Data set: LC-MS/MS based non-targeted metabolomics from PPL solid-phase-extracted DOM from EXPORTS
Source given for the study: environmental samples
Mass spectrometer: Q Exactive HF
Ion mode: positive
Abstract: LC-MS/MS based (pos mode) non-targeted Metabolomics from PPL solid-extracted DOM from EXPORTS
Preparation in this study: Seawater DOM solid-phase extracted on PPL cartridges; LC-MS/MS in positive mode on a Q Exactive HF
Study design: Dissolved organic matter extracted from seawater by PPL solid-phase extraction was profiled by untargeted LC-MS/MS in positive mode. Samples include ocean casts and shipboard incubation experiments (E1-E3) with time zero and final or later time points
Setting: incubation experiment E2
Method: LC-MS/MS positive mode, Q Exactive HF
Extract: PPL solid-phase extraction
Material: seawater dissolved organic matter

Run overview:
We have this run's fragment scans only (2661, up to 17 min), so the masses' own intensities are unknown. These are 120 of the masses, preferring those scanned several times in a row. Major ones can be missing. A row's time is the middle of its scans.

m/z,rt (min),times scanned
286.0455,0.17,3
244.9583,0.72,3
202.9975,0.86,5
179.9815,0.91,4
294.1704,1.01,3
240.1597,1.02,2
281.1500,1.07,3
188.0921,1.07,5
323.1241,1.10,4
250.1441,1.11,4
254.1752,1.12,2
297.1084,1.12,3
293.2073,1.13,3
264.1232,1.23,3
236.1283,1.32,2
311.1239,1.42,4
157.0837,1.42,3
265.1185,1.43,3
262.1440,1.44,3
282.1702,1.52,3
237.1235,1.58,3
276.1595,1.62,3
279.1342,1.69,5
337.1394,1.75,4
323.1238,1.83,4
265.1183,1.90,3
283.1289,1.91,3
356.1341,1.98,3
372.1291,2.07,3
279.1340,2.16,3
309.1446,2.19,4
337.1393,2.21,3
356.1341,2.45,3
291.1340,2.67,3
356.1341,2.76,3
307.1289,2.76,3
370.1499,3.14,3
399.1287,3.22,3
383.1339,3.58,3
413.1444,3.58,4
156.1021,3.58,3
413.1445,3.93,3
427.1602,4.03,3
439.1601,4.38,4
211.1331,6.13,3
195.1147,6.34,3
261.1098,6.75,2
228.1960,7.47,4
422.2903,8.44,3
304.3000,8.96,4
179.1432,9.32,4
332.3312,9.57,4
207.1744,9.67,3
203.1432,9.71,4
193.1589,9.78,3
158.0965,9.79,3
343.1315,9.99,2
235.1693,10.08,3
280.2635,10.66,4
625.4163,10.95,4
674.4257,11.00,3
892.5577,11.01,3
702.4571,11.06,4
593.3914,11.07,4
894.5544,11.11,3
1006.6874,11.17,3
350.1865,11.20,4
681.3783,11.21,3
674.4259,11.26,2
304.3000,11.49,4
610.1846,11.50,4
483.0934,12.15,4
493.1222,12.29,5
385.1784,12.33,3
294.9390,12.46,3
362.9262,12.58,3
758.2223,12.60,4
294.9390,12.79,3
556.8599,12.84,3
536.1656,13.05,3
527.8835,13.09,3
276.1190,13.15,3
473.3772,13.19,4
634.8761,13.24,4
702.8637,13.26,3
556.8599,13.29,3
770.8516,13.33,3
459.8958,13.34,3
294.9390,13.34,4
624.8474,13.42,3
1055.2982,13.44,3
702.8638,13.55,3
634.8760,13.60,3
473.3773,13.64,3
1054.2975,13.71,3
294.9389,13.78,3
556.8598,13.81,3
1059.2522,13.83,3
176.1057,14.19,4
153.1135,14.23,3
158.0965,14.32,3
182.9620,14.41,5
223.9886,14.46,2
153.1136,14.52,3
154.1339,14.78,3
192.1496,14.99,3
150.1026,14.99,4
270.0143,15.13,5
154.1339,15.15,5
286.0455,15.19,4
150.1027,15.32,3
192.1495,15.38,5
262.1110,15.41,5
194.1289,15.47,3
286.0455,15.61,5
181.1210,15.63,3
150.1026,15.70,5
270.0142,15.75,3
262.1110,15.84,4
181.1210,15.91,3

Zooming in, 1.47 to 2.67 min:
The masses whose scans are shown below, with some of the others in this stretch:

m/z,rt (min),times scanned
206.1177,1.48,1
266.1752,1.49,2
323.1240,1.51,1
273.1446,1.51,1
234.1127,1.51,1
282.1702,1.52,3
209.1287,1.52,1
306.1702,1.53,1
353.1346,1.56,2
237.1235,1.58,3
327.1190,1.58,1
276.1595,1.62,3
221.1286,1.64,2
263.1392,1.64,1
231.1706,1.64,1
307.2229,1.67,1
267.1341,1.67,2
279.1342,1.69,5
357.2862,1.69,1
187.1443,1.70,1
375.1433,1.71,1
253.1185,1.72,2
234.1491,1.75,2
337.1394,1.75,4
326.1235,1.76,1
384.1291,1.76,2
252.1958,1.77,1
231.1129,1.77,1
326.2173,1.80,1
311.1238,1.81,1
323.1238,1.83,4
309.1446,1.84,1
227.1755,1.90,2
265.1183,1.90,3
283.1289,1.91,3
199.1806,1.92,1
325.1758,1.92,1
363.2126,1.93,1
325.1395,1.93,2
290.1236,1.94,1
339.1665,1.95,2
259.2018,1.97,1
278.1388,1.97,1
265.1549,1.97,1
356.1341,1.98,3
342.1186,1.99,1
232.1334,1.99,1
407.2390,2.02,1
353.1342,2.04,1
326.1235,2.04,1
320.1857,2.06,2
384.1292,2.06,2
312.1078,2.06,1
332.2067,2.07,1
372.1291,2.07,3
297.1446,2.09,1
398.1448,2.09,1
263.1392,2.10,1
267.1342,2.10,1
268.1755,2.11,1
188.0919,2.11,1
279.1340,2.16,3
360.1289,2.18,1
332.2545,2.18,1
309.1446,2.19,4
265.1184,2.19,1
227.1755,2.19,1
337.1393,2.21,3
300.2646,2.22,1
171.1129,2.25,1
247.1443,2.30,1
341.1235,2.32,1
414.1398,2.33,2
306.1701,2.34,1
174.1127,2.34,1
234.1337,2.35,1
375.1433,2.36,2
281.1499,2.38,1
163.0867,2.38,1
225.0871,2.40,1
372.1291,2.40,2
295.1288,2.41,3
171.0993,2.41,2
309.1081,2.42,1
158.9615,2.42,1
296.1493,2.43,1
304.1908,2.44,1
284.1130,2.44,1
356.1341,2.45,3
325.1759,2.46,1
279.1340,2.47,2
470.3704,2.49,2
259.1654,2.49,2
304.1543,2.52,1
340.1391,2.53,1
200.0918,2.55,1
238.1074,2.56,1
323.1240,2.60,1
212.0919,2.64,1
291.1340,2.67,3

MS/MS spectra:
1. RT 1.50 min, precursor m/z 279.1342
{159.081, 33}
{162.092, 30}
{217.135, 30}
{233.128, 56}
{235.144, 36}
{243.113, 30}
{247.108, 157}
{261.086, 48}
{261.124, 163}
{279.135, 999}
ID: Best ion formula, uncertain: C14H19N2O4+.
Peak formulas, by exact mass: 159.081 C11H11O+; 162.092 C10H12NO+; 217.135 C13H17N2O+; 243.113 C14H15N2O2+; 247.108 C13H15N2O3+; 261.124 C14H17N2O3+; 279.135 C14H19N2O4+ precursor

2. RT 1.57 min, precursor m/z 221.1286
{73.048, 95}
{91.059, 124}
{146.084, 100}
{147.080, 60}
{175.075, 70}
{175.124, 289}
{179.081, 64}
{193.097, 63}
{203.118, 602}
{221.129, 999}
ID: C12H17N2O2+; most likely C12H16N2O2 as [M+H]+. No structure assigned.
Peak formulas, by exact mass: 146.084 C9H10N2+•; 147.080 C10H11O+; 175.075 C11H11O2+; 175.124 C11H15N2+; 179.081 C9H11N2O2+; 193.097 C10H13N2O2+; 203.118 C12H15N2O+; 221.129 C12H17N2O2+ precursor

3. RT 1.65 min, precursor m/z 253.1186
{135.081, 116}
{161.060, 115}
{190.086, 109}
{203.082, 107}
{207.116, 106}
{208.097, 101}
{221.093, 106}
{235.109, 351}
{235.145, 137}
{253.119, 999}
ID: Ion formula C12H17N2O4+; adduct and structure open.
Peak formulas, by exact mass: 135.081 C9H11O+; 161.060 C10H9O2+; 190.086 C11H12NO2+; 203.082 C11H11N2O2+; 208.097 C11H14NO3+; 221.093 C11H13N2O3+; 235.109 C12H15N2O3+; 253.119 C12H17N2O4+ precursor
Ranked candidates for C12H16N2O4 [M+H]+: CN1C(=O)NC(=O)C(C)(C2=CC(O)CCC2)C1=O: 0.19; 3-Hydroxyhexobarbital, CN1C(=O)N(O)C(=O)C(C)(C2=CCCCC2)C1=O: 0.14; 3-ethyl-2,5-pyrazinedipropanoic acid, CCc1nc(CCC(=O)O)cnc1CCC(=O)O: 0.06; CCC1(C2=CC(O)CCC2)C(=O)NC(=O)NC1=O: 0.05; none of these: 0.56

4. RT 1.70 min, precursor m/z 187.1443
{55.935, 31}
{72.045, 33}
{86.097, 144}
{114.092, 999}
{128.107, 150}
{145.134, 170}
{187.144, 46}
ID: C9H19N2O2+; most likely C9H18N2O2 as [M+H]+. No structure assigned. Class: Carboxylic acids and derivatives.
Peak formulas, by exact mass: 86.097 C5H12N+; 114.092 C6H12NO+; 128.107 C7H14NO+; 145.134 C7H17N2O+; 187.144 C9H19N2O2+ precursor
Ranked candidates for C9H18N2O2 [M+H]+: N-(4-acetamidobutyl)propanamide, CCC(=O)NCCCCNC(C)=O (in silico): 0.07; N-(5-acetamidopentyl)acetamide, CC(=O)NCCCCCNC(C)=O: 0.07; none of these: 0.86

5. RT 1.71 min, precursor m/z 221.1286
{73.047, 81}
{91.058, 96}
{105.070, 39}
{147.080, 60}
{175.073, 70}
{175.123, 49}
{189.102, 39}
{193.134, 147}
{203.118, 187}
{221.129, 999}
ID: Ion formula C12H17N2O2+; adduct and structure open.
Peak formulas, by exact mass: 105.070 C8H9+; 147.080 C10H11O+; 175.123 C11H15N2+; 193.134 C11H17N2O+; 203.118 C12H15N2O+; 221.129 C12H17N2O2+ precursor

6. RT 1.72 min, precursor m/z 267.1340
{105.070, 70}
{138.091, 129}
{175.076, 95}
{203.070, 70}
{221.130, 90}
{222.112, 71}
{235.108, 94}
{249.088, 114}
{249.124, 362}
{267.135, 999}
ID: Ion formula C13H19N2O4+; adduct and structure open.
Peak formulas, by exact mass: 105.070 C8H9+; 138.091 C8H12NO+; 175.076 C11H11O2+; 221.130 C12H17N2O2+; 235.108 C12H15N2O3+; 249.124 C13H17N2O3+; 267.135 C13H19N2O4+ precursor

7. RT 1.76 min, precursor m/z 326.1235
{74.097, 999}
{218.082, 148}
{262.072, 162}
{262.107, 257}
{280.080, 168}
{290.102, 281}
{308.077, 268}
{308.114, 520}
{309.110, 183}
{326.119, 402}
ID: Ion formula C15H20NO7+; adduct and structure open.
Peak formulas, by exact mass: 74.097 C4H12N+; 218.082 C12H12NO3+; 262.072 C13H12NO5+; 290.102 C15H16NO5+; 308.114 C15H18NO6+

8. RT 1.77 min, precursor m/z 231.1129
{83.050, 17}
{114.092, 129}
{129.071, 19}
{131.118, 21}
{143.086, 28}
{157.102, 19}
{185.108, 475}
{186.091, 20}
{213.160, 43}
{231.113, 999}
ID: Ion formula C13H15N2O2+; adduct and structure open.
Peak formulas, by exact mass: 129.071 C10H9+; 143.086 C11H11+; 185.108 C12H13N2+; 186.091 C12H12NO+; 231.113 C13H15N2O2+ precursor

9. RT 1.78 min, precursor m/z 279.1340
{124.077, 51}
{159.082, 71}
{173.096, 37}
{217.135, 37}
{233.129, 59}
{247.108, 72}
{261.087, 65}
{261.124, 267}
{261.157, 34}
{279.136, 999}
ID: Best ion formula, uncertain: C14H19N2O4+.
Peak formulas, by exact mass: 124.077 C7H10NO+; 173.096 C12H13O+; 217.135 C13H17N2O+; 233.129 C13H17N2O2+; 247.108 C13H15N2O3+; 261.124 C14H17N2O3+; 279.136 C14H19N2O4+ precursor

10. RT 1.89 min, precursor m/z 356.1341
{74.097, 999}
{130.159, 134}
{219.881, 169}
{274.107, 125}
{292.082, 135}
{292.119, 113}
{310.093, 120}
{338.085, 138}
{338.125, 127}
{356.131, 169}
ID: Best ion formula, uncertain: C16H22NO8+.
Peak formulas, by exact mass: 74.097 C4H12N+; 292.082 C14H14NO6+; 292.119 C15H18NO5+; 310.093 C14H16NO7+; 338.125 C16H20NO7+

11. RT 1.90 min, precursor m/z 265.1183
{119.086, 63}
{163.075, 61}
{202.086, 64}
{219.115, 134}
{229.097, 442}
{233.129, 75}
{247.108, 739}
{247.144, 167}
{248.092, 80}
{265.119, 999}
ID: Ion formula C13H17N2O4+; adduct and structure open.
Peak formulas, by exact mass: 119.086 C9H11+; 163.075 C10H11O2+; 229.097 C13H13N2O2+; 247.108 C13H15N2O3+; 248.092 C13H14NO4+; 265.119 C13H17N2O4+ precursor

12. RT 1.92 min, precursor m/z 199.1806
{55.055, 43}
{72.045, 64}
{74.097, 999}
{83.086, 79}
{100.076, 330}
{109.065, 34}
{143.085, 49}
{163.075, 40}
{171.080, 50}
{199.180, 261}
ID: C11H23N2O+; most likely C11H22N2O as [M+H]+. No structure assigned. Class: Organic carbonic acids and derivatives.
Peak formulas, by exact mass: 55.055 C4H7+; 72.045 C3H6NO+; 74.097 C4H12N+; 83.086 C6H11+; 100.076 C5H10NO+; 199.180 C11H23N2O+ precursor
Ranked candidates for C11H22N2O [M+H]+: 3-cyclohexyl-1,1-diethylurea, CCN(CC)C(=O)NC1CCCCC1: 0.20; none of these: 0.80

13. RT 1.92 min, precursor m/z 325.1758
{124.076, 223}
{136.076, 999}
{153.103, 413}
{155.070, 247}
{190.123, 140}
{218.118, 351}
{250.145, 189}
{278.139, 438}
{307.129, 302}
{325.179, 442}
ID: Best ion formula, uncertain: C16H25N2O5+.
Peak formulas, by exact mass: 124.076 C7H10NO+; 136.076 C8H10NO+; 153.103 C8H13N2O+; 155.070 C8H11O3+; 190.123 C12H16NO+; 218.118 C13H16NO2+; 250.145 C14H20NO3+; 278.139 C15H20NO4+; 325.179 C16H25N2O5+ precursor

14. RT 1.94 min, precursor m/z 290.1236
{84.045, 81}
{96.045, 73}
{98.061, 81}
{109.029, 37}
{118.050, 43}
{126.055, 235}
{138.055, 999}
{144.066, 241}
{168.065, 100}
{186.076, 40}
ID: Ion formula C12H20NO7+; adduct and structure open. Class: Organooxygen compounds.
Peak formulas, by exact mass: 84.045 C4H6NO+; 96.045 C5H6NO+; 98.061 C5H8NO+; 118.050 C4H8NO3+; 126.055 C6H8NO2+; 138.055 C7H8NO2+; 144.066 C6H10NO3+; 168.065 C8H10NO3+

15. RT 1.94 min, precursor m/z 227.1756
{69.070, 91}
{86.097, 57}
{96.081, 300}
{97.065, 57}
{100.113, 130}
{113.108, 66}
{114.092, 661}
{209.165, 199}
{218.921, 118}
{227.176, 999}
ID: Ion formula C12H23N2O2+; adduct and structure open.
Peak formulas, by exact mass: 69.070 C5H9+; 86.097 C5H12N+; 96.081 C6H10N+; 97.065 C6H9O+; 100.113 C6H14N+; 113.108 C6H13N2+; 114.092 C6H12NO+; 209.165 C12H21N2O+; 227.176 C12H23N2O2+ precursor

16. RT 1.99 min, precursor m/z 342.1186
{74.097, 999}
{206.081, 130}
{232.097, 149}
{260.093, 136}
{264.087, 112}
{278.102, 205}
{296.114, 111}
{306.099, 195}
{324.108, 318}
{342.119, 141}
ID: C15H20NO8+; most likely C15H19NO8 as [M+H]+. No structure assigned.
Peak formulas, by exact mass: 74.097 C4H12N+; 206.081 C11H12NO3+; 260.093 C14H14NO4+; 264.087 C13H14NO5+; 278.102 C14H16NO5+; 296.114 C14H18NO6+; 306.099 C15H16NO6+; 324.108 C15H18NO7+; 342.119 C15H20NO8+ precursor

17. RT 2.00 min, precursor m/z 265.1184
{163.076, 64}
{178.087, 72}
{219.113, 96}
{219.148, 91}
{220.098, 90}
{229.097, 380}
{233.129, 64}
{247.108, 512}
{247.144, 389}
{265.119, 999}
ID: Ion formula C13H17N2O4+; adduct and structure open.
Peak formulas, by exact mass: 163.076 C10H11O2+; 178.087 C10H12NO2+; 219.113 C12H15N2O2+; 220.098 C12H14NO3+; 229.097 C13H13N2O2+; 247.108 C13H15N2O3+; 265.119 C13H17N2O4+ precursor

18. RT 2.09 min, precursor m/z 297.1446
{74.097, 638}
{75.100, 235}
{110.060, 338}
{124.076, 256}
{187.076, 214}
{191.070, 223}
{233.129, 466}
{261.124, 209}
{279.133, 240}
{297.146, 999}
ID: Ion formula C14H21N2O5+; adduct and structure open.
Peak formulas, by exact mass: 74.097 C4H12N+; 110.060 C6H8NO+; 124.076 C7H10NO+; 187.076 C12H11O2+; 191.070 C11H11O3+; 233.129 C13H17N2O2+; 261.124 C14H17N2O3+; 297.146 C14H21N2O5+ precursor

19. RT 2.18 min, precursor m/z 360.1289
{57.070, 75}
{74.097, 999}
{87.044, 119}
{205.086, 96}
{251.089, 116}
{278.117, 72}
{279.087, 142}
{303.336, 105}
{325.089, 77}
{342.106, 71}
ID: Best ion formula, uncertain: C15H22NO9+.
Peak formulas, by exact mass: 57.070 C4H9+; 87.044 C4H7O2+; 279.087 C14H15O6+

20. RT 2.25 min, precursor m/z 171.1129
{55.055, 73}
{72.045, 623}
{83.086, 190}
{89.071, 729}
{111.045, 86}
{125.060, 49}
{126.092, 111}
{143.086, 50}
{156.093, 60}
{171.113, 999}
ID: Ion formula C8H15N2O2+; adduct and structure open.
Peak formulas, by exact mass: 55.055 C4H7+; 72.045 C3H6NO+; 83.086 C6H11+; 89.071 C3H9N2O+; 111.045 C6H7O2+; 125.060 C7H9O2+; 126.092 C7H12NO+; 171.113 C8H15N2O2+ precursor

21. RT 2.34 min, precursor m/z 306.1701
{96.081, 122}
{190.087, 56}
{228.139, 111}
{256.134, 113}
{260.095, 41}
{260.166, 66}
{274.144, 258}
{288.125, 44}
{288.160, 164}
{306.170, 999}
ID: C17H24NO4+; most likely C17H23NO4 as [M+H]+. No structure assigned.
Peak formulas, by exact mass: 96.081 C6H10N+; 190.087 C11H12NO2+; 228.139 C15H18NO+; 256.134 C16H18NO2+; 260.166 C16H22NO2+; 274.144 C16H20NO3+; 288.160 C17H22NO3+; 306.170 C17H24NO4+ precursor

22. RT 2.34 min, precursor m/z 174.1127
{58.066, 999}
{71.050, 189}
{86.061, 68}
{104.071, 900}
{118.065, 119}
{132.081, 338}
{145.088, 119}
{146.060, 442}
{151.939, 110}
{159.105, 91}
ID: Best ion formula, uncertain: C8H16NO3+. This ion alone may not settle the call.
Peak formulas, by exact mass: 58.066 C3H8N+; 71.050 C4H7O+; 86.061 C4H8NO+; 104.071 C4H10NO2+

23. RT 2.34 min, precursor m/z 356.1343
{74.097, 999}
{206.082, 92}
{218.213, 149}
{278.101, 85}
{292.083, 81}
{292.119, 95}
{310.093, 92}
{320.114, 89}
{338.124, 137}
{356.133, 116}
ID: Ion formula C16H22NO8+; adduct and structure open.
Peak formulas, by exact mass: 74.097 C4H12N+; 206.082 C11H12NO3+; 292.083 C14H14NO6+; 292.119 C15H18NO5+; 310.093 C14H16NO7+; 320.114 C16H18NO6+; 338.124 C16H20NO7+; 356.133 C16H22NO8+ precursor

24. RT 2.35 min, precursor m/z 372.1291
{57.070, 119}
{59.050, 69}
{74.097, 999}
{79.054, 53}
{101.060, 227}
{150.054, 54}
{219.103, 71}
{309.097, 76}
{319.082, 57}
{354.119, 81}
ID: Best ion formula, uncertain: C16H22NO9+.
Peak formulas, by exact mass: 57.070 C4H9+; 59.050 C3H7O+; 74.097 C4H12N+; 79.054 C6H7+; 101.060 C5H9O2+; 219.103 C13H15O3+; 309.097 C15H17O7+; 319.082 C16H15O7+; 354.119 C16H20NO8+

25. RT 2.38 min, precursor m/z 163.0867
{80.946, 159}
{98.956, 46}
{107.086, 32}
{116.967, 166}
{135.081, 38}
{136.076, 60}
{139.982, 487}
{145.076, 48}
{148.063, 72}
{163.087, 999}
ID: Best ion formula, uncertain: C9H11N2O+.

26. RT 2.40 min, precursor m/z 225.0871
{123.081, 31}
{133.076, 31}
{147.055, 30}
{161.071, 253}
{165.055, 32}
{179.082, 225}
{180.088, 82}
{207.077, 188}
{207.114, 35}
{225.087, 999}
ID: Ion formula C10H13N2O4+; adduct and structure open.
Peak formulas, by exact mass: 123.081 C8H11O+; 133.076 C8H9N2+; 147.055 C8H7N2O+; 161.071 C9H9N2O+; 165.055 C9H9O3+; 179.082 C9H11N2O2+; 207.077 C10H11N2O3+; 225.087 C10H13N2O4+ precursor
Ranked candidates for C10H12N2O4 [M+H]+: 3-[5-(2-carboxyethyl)pyrazin-2-yl]propanoic acid, O=C(O)CCc1cnc(CCC(=O)O)cn1: 0.21; none of these: 0.79

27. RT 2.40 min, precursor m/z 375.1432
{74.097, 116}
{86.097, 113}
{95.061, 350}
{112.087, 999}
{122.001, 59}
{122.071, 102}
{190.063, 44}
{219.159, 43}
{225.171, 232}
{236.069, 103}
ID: By mass alone: 122.071 C6H8N3+, 112.087 C5H10N3+, 95.061 C5H7N2+, 86.097 C5H12N+, 74.097 C4H12N+.

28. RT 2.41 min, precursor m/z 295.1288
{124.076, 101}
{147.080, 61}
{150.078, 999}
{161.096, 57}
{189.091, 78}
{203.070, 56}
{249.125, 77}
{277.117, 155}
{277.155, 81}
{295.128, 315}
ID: [M+H]+ of C14H18N2O5; a weak lead is NC(=O)CCC(NC(Cc1ccccc1)C(=O)O)C(=O)O or something close to it.
Peak formulas, by exact mass: 124.076 C7H10NO+; 147.080 C10H11O+; 150.078 C5H12NO4+; 161.096 C11H13O+; 189.091 C12H13O2+; 203.070 C12H11O3+; 295.128 C14H19N2O5+ precursor
Ranked candidates for C14H18N2O5 [M+H]+: NC(=O)CCC(NC(Cc1ccccc1)C(=O)O)C(=O)O: 0.41; none of these: 0.59

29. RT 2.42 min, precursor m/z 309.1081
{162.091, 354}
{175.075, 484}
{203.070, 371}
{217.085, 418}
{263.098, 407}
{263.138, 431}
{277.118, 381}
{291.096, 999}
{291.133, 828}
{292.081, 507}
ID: C14H17N2O6+; most likely C14H16N2O6 as [M+H]+. No structure assigned. A better scan would help confirm this.
Peak formulas, by exact mass: 162.091 C10H12NO+; 175.075 C11H11O2+

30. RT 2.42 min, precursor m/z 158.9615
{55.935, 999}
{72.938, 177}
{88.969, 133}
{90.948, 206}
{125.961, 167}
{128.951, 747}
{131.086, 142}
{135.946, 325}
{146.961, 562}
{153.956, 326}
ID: Reads as salt cluster ion.

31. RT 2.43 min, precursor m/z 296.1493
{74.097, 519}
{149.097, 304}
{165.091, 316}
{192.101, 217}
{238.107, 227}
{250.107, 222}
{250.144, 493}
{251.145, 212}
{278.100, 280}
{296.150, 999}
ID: C15H22NO5+; most likely C15H21NO5 as [M+H]+. No structure assigned.
Peak formulas, by exact mass: 74.097 C4H12N+; 149.097 C10H13O+; 165.091 C10H13O2+; 296.150 C15H22NO5+ precursor

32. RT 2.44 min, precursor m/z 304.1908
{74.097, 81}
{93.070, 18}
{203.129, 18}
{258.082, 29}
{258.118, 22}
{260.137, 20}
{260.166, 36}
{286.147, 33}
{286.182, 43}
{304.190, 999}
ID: Ion formula C18H26NO3+; adduct and structure open.
Peak formulas, by exact mass: 74.097 C4H12N+; 93.070 C7H9+; 260.166 C16H22NO2+; 286.182 C18H24NO2+; 304.190 C18H26NO3+ precursor

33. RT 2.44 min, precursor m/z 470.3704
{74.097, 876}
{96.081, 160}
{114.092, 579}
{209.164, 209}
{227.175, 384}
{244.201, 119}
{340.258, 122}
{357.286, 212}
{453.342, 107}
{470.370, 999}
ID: C24H48N5O4+; most likely C24H47N5O4 as [M+H]+. No structure assigned.
Peak formulas, by exact mass: 74.097 C4H12N+; 96.081 C6H10N+; 114.092 C6H12NO+; 209.164 C10H19N5+•; 227.175 C12H23N2O2+; 470.370 C24H48N5O4+ precursor
Ranked candidates for C24H47N5O4 [M+H]+: NCCCCCC(=O)NCCCCCC(=O)NCCCCCC(=O)NCCCCCC(N)=O (in silico): 0.15; none of these: 0.85

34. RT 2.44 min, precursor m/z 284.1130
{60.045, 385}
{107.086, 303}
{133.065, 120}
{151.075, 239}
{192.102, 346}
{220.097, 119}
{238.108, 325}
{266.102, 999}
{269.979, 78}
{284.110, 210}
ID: C13H18NO6+; most likely C13H17NO6 as [M+H]+. No structure assigned.
Peak formulas, by exact mass: 60.045 C2H6NO+; 107.086 C8H11+; 133.065 C9H9O+; 151.075 C9H11O2+; 192.102 C11H14NO2+; 220.097 C12H14NO3+; 238.108 C12H16NO4+

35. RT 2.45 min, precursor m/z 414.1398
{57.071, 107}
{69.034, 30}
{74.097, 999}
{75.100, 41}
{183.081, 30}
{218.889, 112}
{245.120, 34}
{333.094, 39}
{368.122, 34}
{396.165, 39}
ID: By mass alone: 74.097 C4H12N+, 57.071 C4H9+.

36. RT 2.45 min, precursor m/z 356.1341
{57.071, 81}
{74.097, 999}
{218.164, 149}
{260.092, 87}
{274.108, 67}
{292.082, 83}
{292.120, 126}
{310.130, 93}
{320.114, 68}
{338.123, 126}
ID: Ion formula C16H22NO8+; adduct and structure open.
Peak formulas, by exact mass: 57.071 C4H9+; 74.097 C4H12N+; 260.092 C14H14NO4+; 274.108 C15H16NO4+; 292.082 C14H14NO6+; 292.120 C15H18NO5+; 310.130 C15H20NO6+; 320.114 C16H18NO6+

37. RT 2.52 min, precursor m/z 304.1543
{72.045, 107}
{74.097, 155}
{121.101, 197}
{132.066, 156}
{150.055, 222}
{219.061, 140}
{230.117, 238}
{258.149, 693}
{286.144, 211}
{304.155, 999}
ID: C17H22NO4+; most likely C17H21NO4 as [M+H]+. No structure assigned.
Peak formulas, by exact mass: 72.045 C3H6NO+; 74.097 C4H12N+; 121.101 C9H13+; 132.066 C5H10NO3+; 150.055 C8H8NO2+; 230.117 C14H16NO2+; 258.149 C16H20NO2+; 286.144 C17H20NO3+; 304.155 C17H22NO4+ precursor

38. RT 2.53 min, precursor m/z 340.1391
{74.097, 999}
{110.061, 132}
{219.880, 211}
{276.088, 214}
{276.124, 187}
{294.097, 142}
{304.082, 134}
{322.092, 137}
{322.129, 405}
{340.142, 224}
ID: C16H22NO7+; most likely C16H21NO7 as [M+H]+. No structure assigned.
Peak formulas, by exact mass: 74.097 C4H12N+; 110.061 C6H8NO+; 276.088 C14H14NO5+; 276.124 C15H18NO4+; 294.097 C14H16NO6+; 322.129 C16H20NO6+; 340.142 C16H22NO7+ precursor

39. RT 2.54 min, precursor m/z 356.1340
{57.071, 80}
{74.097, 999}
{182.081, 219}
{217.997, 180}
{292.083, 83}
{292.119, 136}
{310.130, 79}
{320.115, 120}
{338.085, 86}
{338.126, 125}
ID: Ion formula C16H22NO8+; adduct and structure open.
Peak formulas, by exact mass: 57.071 C4H9+; 74.097 C4H12N+; 182.081 C9H12NO3+; 292.083 C14H14NO6+; 292.119 C15H18NO5+; 310.130 C15H20NO6+; 320.115 C16H18NO6+

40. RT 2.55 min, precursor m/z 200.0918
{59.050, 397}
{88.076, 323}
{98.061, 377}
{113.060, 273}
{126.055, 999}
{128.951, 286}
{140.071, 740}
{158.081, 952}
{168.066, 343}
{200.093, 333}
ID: C9H14NO4+; most likely C9H13NO4 as [M+H]+. No structure assigned.
Peak formulas, by exact mass: 59.050 C3H7O+; 88.076 C4H10NO+; 98.061 C5H8NO+; 113.060 C6H9O2+; 126.055 C6H8NO2+; 140.071 C7H10NO2+; 158.081 C7H12NO3+; 168.066 C8H10NO3+; 200.093 C9H14NO4+ precursor

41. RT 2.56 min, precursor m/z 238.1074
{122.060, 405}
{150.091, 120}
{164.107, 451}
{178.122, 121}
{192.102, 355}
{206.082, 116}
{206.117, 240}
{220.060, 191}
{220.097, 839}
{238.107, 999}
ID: C12H16NO4+; most likely C12H15NO4 as [M+H]+. No structure assigned.
Peak formulas, by exact mass: 122.060 C7H8NO+; 150.091 C9H12NO+; 164.107 C10H14NO+; 192.102 C11H14NO2+; 206.082 C11H12NO3+; 220.097 C12H14NO3+; 238.107 C12H16NO4+ precursor

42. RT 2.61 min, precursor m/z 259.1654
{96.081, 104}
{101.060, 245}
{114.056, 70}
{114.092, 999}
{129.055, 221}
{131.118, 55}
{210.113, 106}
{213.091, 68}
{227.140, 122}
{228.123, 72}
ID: C12H23N2O4+; most likely C12H22N2O4 as [M+H]+. No structure assigned. Class: Fatty Acyls.
Peak formulas, by exact mass: 96.081 C6H10N+; 101.060 C5H9O2+; 114.056 C5H8NO2+; 114.092 C6H12NO+; 129.055 C6H9O3+; 131.118 C6H15N2O+; 210.113 C11H16NO3+; 227.140 C11H19N2O3+; 228.123 C11H18NO4+

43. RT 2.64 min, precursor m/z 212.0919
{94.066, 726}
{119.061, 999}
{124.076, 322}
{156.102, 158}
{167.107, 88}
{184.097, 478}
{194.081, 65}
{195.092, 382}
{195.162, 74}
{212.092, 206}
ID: Best ion formula, uncertain: C10H14NO4+.
Peak formulas, by exact mass: 94.066 C6H8N+; 124.076 C7H10NO+; 156.102 C8H14NO2+; 184.097 C9H14NO3+; 194.081 C10H12NO3+; 212.092 C10H14NO4+ precursor

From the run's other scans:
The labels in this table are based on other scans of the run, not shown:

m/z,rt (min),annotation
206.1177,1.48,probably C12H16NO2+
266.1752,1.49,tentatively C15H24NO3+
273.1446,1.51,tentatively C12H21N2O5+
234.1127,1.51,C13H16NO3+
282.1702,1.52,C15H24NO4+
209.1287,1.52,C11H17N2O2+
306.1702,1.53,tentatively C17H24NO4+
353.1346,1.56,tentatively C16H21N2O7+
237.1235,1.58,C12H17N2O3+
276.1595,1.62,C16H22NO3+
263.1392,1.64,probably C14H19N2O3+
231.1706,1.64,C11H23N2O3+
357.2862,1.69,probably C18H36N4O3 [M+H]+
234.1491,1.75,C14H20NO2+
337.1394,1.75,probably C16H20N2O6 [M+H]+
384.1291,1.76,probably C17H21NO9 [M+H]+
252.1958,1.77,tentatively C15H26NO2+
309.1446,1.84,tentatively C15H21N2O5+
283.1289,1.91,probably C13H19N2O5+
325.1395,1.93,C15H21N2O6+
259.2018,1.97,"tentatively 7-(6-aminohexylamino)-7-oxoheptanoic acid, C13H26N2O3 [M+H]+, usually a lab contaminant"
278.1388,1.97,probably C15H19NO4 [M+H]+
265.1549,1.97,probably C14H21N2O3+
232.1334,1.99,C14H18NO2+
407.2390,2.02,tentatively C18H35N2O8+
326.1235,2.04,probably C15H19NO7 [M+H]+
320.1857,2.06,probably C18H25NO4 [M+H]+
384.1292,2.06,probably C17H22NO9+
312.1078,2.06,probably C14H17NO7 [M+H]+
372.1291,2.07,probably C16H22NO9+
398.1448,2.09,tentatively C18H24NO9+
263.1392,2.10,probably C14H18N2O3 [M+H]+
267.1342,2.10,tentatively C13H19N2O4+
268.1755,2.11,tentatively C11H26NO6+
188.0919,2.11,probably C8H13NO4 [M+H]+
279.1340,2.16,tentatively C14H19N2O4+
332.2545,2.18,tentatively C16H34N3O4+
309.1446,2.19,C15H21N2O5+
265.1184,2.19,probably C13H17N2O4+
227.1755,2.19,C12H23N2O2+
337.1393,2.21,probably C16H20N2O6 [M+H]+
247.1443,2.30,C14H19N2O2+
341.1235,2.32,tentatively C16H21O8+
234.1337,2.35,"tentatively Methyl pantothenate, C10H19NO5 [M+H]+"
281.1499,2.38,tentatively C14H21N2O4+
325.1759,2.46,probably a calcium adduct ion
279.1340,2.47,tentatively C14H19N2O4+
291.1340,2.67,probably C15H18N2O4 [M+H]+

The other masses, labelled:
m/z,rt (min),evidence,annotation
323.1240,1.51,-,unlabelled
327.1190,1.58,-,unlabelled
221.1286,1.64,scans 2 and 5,probably C12H16N2O2 [M+H]+
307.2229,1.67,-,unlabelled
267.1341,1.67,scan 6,C13H19N2O4+
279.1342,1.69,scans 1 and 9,tentatively C14H19N2O4+
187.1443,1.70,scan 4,probably C9H18N2O2 [M+H]+
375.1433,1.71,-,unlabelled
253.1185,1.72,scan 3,C12H17N2O4+
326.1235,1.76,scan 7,C15H20NO7+
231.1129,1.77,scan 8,C13H15N2O2+
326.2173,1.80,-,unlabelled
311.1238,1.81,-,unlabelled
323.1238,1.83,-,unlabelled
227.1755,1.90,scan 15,C12H23N2O2+
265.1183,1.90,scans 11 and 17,C13H17N2O4+
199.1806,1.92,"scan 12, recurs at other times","probably C11H22N2O [M+H]+ (perhaps background, or a peak's tail)"
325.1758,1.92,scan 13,tentatively C16H25N2O5+
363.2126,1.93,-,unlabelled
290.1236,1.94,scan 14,C12H20NO7+
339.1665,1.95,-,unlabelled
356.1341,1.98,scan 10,tentatively C16H22NO8+
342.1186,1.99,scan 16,probably C15H19NO8 [M+H]+
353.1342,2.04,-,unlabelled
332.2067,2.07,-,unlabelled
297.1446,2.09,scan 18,C14H21N2O5+
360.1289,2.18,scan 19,tentatively C15H22NO9+
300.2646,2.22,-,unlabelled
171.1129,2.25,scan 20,C8H15N2O2+
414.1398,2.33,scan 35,unlabelled
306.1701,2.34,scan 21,probably C17H23NO4 [M+H]+
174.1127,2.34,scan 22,tentatively C8H16NO3+
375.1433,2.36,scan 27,unlabelled
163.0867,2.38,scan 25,tentatively C9H11N2O+
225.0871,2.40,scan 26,C10H13N2O4+
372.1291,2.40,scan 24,tentatively C16H22NO9+
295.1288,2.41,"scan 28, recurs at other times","tentatively NC(=O)CCC(NC(Cc1ccccc1)C(=O)O)C(=O)O or an isomer, C14H18N2O5 [M+H]+ (perhaps background, or a peak's tail)"
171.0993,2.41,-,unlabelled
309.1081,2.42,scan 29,probably C14H16N2O6 [M+H]+
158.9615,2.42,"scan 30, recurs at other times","probably a salt cluster ion (perhaps background, or a peak's tail)"
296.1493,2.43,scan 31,probably C15H21NO5 [M+H]+
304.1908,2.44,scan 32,C18H26NO3+
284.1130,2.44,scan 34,probably C13H17NO6 [M+H]+
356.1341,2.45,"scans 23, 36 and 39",C16H22NO8+
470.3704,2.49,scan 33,probably C24H47N5O4 [M+H]+
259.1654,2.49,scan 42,probably C12H22N2O4 [M+H]+
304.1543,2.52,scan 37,probably C17H21NO4 [M+H]+
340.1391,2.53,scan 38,probably C16H21NO7 [M+H]+
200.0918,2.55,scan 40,probably C9H13NO4 [M+H]+
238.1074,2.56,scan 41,probably C12H15NO4 [M+H]+
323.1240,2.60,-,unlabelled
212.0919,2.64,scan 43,tentatively C10H14NO4+